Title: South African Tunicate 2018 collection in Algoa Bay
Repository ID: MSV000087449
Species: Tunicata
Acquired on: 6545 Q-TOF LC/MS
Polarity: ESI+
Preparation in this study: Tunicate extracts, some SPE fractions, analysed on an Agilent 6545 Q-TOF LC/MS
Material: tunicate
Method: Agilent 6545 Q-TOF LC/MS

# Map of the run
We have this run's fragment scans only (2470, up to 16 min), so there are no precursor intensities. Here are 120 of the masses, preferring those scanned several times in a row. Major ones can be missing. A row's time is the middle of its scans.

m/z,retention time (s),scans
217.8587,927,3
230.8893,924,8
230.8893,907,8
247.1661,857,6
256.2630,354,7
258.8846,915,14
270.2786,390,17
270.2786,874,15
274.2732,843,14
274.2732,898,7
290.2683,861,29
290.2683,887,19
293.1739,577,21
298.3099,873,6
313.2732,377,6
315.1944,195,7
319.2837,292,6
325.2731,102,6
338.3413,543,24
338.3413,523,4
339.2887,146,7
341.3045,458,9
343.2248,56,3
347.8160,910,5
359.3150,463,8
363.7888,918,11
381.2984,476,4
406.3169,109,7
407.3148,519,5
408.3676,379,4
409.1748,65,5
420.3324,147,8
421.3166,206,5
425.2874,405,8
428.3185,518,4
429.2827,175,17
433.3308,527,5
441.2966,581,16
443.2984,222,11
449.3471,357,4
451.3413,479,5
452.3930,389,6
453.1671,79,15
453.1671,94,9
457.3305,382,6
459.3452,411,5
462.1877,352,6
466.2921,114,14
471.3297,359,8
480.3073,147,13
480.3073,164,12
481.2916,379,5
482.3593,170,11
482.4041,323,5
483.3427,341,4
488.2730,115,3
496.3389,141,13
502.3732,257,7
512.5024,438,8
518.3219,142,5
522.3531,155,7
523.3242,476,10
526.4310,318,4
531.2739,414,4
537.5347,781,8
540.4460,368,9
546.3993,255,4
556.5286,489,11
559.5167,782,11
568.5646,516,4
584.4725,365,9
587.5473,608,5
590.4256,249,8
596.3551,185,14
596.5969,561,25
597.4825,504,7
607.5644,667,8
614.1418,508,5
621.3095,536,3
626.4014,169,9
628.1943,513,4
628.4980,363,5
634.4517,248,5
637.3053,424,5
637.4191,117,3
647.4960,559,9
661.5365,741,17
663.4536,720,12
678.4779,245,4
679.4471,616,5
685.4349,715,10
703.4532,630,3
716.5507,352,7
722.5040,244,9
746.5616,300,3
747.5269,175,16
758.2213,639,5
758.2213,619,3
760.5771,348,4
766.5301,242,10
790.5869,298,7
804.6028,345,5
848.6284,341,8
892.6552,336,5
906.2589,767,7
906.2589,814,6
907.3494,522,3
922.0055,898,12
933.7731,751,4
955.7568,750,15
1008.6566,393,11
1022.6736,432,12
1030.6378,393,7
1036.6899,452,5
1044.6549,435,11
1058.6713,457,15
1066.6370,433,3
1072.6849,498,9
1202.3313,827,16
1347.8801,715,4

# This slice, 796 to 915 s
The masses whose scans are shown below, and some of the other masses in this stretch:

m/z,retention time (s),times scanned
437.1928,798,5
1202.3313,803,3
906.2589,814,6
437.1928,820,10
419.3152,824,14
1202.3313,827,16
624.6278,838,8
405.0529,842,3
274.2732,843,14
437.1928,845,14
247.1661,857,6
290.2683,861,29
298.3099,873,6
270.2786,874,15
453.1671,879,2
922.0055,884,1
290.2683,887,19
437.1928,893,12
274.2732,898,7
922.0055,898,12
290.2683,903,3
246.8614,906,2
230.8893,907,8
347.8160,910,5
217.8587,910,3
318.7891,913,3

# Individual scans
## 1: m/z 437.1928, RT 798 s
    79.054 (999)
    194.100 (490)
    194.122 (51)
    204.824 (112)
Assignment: Tentative composition C24H30NaO6+. This scan alone may not settle the call. Estimated probability 0.79.
Fragment ions: 79.054: C6H7+

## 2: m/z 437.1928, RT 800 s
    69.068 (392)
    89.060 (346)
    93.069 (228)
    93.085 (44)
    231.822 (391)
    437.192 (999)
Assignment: Tentative composition C24H30NaO6+. This scan alone may not settle the call.

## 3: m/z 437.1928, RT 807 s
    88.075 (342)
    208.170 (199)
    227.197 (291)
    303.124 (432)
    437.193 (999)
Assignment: Tentative composition C24H30NaO6+. This scan alone may not settle the call.

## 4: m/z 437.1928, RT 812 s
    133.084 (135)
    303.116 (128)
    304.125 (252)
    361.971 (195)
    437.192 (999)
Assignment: Tentative composition C24H30NaO6+. This scan alone may not settle the call.

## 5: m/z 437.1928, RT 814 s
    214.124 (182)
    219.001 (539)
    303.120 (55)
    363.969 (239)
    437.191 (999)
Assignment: Tentative composition C24H30NaO6+. This scan alone may not settle the call.

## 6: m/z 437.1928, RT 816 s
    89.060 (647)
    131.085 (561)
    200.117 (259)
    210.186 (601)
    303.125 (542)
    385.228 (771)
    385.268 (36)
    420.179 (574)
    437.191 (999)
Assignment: Tentative composition C24H30NaO6+. This scan alone may not settle the call.

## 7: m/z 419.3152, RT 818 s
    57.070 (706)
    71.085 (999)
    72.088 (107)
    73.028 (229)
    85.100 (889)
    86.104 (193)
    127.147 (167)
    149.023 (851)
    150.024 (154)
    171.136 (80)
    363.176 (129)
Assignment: Candidate ion formulas, none certain: C26H43O4+ 0.85. If right, neutral C26H42O4, [M+H]+. Assuming C26H43O4+: fragments: 149.023 C8H5O3+, 85.100 C6H13+, 73.028 C3H5O2+, 71.085 C5H11+, 57.070 C4H9+. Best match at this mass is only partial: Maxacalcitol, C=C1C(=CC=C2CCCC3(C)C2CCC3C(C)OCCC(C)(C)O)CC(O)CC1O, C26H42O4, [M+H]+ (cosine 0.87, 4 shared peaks).

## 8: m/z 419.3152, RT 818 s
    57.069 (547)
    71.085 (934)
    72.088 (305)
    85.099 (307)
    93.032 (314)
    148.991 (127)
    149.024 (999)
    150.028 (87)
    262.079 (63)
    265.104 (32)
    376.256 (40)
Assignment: Tentatively Diisononyl phthalate, CC(C)CCCCCCOC(=O)c1ccccc1C(=O)OCCCCCCC(C)C or a related isomer (C26H42O4, [M+H]+). Estimated probability 0.61. Likely class: Benzene and substituted derivatives. This scan alone may not settle the call.
Fragment ions: 57.069: C4H9+; 71.085: C5H11+; 149.024: C8H5O3+
Ranked candidates for C26H42O4 [M+H]+: Diisononyl phthalate, CC(C)CCCCCCOC(=O)c1ccccc1C(=O)OCCCCCCC(C)C, p=24%; Octyl decyl phthalate, CCCCCCCCCCOC(=O)c1ccccc1C(=O)OCCCCCCCC, p=6%; Dinonyl phthalate, CCCCCCCCCOC(=O)c1ccccc1C(=O)OCCCCCCCCC, p=4%; other, p=66%

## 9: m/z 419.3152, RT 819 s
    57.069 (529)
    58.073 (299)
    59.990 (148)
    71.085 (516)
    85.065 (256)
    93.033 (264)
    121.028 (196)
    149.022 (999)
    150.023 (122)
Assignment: Tentatively Diisononyl phthalate, CC(C)CCCCCCOC(=O)c1ccccc1C(=O)OCCCCCCC(C)C or a related isomer (C26H42O4, [M+H]+). Estimated probability 0.58. Likely class: Benzene and substituted derivatives.
Fragment ions: 57.069: C4H9+; 71.085: C5H11+; 85.065: C5H9O+; 93.033: C6H5O+; 121.028: C7H5O2+; 149.022: C8H5O3+

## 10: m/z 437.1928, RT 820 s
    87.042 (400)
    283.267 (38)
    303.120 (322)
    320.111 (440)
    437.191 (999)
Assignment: Tentative composition C24H30NaO6+. This scan alone may not settle the call.

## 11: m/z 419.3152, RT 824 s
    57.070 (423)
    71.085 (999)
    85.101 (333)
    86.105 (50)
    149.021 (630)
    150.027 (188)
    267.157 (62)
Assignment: Small ions: 85.101 C6H13+, 71.085 C5H11+, 57.070 C4H9+. Formula: undetermined. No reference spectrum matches.

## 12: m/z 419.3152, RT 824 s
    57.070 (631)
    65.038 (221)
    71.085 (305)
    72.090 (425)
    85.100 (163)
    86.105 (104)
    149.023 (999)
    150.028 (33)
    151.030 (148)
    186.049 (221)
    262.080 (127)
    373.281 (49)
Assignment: Small ions: 85.100 C6H13+, 71.085 C5H11+, 65.038 C5H5+, 57.070 C4H9+. Formula: undetermined. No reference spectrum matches.

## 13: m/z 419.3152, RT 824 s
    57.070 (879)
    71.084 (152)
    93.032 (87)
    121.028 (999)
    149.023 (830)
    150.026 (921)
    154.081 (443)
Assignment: Tentatively Diisononyl phthalate, CC(C)CCCCCCOC(=O)c1ccccc1C(=O)OCCCCCCC(C)C or a related isomer (C26H42O4, [M+H]+). Estimated probability 0.58. Likely class: Benzene and substituted derivatives.
Fragment ions: 57.070: C4H9+; 121.028: C7H5O2+; 149.023: C8H5O3+

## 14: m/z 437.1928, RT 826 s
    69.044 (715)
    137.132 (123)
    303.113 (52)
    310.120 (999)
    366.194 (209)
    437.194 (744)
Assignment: Tentative composition C24H30NaO6+. This scan alone may not settle the call. Estimated probability 0.80.
Fragment ions: 137.132: C10H17+; 310.120: C19H18O4+•; 437.194: precursor

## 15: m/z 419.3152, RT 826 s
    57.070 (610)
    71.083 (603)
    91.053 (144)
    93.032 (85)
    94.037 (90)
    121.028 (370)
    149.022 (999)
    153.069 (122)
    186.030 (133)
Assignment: The ion is C26H43O4+. This scan alone may not settle the call. Some main peaks are unassigned, so the spectrum may be mixed.

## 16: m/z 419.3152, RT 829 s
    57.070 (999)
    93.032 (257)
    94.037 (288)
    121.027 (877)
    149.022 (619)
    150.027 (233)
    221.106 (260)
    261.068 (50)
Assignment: C26H43O4+; most likely C26H42O4 as [M+H]+. No structure assigned. Estimated probability 0.89. Likely class: Benzene and substituted derivatives. This scan alone may not settle the call.
Fragment ions: 57.070: C4H9+; 121.027: C7H5O2+; 149.022: C8H5O3+

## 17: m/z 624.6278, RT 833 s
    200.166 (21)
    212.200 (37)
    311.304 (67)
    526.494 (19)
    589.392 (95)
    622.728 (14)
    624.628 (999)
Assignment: Tentative composition C40H82NO3+. This scan alone may not settle the call.

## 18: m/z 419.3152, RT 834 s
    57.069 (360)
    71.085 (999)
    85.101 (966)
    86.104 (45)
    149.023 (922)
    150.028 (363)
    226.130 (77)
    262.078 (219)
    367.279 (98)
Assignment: Candidate ion formulas, none certain: C26H43O4+ 0.82. If right, neutral C26H42O4, [M+H]+. Assuming C26H43O4+: peaks explained: 149.023 C8H5O3+, 85.101 C6H13+, 71.085 C5H11+, 57.069 C4H9+. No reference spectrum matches.

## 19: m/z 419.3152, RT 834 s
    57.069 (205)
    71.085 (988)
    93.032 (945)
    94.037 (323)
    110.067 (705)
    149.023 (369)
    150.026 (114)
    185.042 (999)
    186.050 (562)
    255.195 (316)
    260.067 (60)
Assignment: The ion is C26H43O4+. Some main peaks are unassigned, so the spectrum may be mixed.

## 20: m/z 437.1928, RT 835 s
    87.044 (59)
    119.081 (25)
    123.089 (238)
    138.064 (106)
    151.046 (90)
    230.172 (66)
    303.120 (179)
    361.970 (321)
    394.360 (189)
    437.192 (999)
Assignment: Tentative composition C24H30NaO6+. This scan alone may not settle the call.

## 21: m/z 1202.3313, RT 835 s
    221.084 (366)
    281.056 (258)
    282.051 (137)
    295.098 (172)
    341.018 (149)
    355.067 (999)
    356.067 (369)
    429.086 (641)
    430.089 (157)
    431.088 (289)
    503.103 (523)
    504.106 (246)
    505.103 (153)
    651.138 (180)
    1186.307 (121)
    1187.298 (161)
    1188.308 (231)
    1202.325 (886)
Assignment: Reads as siloxane background ion. Estimated probability 0.95.

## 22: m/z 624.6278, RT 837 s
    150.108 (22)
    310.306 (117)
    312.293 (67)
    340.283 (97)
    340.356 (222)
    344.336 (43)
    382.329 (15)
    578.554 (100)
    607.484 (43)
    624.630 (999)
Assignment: Tentative composition C40H82NO3+.

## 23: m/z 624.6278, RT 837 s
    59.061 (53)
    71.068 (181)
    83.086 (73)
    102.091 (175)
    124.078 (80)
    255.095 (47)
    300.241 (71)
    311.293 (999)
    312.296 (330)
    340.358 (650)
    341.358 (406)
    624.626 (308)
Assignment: The ion is C40H82NO3+. Estimated probability 0.97. Likely class: Fatty Acyls. This scan alone may not settle the call.
Fragment ions: 83.086: C6H11+; 102.091: C5H12NO+; 311.293: C20H39O2+; 340.358: C22H46NO+; 624.626: precursor
Ranked candidates for C40H81NO3 [M+H]+: 2-[2-hydroxyethyl(octadecyl)amino]ethyl octadecanoate, CCCCCCCCCCCCCCCCCCN(CCO)CCOC(=O)CCCCCCCCCCCCCCCCC, p=21%; other, p=79%

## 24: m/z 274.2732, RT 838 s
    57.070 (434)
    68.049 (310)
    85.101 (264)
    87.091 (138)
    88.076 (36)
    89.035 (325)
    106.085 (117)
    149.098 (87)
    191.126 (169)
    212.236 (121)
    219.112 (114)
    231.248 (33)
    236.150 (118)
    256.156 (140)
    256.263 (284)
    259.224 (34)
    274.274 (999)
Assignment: C16H36NO2+; most likely C16H35NO2 as [M+H]+. No structure assigned. Estimated probability 0.79.
Fragment ions: 57.070: C4H9+; 68.049: C4H6N+; 85.101: C6H13+ (loss of C10H23NO2); 88.076: C4H10NO+ (loss of C12H26O); 212.236: C14H30N+ (loss of C2H6O2); 256.263: C16H34NO+ (loss of H2O); 274.274: precursor
Ranked candidates: Lauryldiethanolamine, CCCCCCCCCCCCN(CCO)CCO as [M+H]+, p=33%; Dodecyl isobutyrate, CCCCCCCCCCCCOC(=O)C(C)C as [M+NH4]+, p=3%; other, p=64%

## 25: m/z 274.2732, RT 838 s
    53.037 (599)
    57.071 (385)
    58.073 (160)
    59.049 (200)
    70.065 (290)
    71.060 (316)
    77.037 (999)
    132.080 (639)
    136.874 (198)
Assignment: Tentative composition C16H36NO2+. This scan alone may not settle the call.

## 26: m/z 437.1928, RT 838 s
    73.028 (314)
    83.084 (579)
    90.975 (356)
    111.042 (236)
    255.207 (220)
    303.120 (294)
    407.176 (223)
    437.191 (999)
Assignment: Tentative composition C24H30NaO6+. This scan alone may not settle the call.

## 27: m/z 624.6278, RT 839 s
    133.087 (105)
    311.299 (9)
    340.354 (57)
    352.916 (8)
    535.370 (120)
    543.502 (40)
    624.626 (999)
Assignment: Tentative composition C40H82NO3+. This scan alone may not settle the call.

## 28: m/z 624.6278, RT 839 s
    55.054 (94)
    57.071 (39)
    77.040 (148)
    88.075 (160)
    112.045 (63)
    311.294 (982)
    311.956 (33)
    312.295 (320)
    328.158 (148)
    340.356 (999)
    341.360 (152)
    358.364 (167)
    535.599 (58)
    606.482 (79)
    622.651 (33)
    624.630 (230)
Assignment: The ion is C40H82NO3+. This scan alone may not settle the call. Estimated probability 0.95.
Fragment ions: 55.054: C4H7+; 88.075: C4H10NO+; 311.294: C20H39O2+; 340.356: C22H46NO+; 624.630: precursor
Ranked candidates for C40H81NO3 [M+H]+: 2-[2-hydroxyethyl(octadecyl)amino]ethyl octadecanoate, CCCCCCCCCCCCCCCCCCN(CCO)CCOC(=O)CCCCCCCCCCCCCCCCC, p=21%; other, p=79%

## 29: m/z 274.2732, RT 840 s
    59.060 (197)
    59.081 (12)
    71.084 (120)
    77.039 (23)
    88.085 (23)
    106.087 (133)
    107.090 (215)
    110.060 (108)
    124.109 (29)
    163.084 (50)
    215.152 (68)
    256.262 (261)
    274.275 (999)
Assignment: The ion is C16H36NO2+.

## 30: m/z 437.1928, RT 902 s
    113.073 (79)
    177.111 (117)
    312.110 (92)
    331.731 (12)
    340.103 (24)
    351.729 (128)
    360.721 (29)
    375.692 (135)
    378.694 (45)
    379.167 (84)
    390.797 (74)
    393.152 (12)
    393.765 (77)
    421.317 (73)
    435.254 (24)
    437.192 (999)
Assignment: Tentative composition C24H30NaO6+. This scan alone may not settle the call.

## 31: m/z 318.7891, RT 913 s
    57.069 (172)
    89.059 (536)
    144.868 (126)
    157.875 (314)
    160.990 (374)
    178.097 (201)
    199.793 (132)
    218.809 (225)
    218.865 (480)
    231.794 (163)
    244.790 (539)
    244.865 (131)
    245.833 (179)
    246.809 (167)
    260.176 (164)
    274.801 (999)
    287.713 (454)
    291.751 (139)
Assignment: Reads as inorganic or metal-containing ion. Estimated probability 0.65.

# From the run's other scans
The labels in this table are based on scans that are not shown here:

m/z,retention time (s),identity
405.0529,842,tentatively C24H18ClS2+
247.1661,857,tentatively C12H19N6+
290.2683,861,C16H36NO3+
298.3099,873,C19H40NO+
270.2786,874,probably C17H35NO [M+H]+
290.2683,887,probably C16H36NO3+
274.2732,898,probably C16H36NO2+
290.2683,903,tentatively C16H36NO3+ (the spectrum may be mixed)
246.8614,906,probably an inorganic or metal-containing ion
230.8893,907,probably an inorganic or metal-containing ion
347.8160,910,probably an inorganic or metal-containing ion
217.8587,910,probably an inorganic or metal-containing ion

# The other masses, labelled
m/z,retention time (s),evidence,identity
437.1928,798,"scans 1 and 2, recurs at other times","tentatively C24H30NaO6+ (perhaps background, or a peak's tail)"
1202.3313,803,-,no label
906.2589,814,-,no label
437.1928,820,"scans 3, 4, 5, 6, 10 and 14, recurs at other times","tentatively C24H30NaO6+ (perhaps background, or a peak's tail)"
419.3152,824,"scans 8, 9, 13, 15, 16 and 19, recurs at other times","tentatively Diisononyl phthalate or an isomer, C26H42O4 [M+H]+, usually a lab contaminant (perhaps background, or a peak's tail)"
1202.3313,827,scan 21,probably a siloxane background ion
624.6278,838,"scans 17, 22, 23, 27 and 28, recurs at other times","tentatively C40H82NO3+ (perhaps background, or a peak's tail)"
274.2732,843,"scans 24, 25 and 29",probably C16H35NO2 [M+H]+
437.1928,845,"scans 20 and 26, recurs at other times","tentatively C24H30NaO6+ (perhaps background, or a peak's tail)"
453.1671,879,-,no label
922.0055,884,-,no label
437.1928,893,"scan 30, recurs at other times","tentatively C24H30NaO6+ (perhaps background, or a peak's tail)"
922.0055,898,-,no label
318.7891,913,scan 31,probably an inorganic or metal-containing ion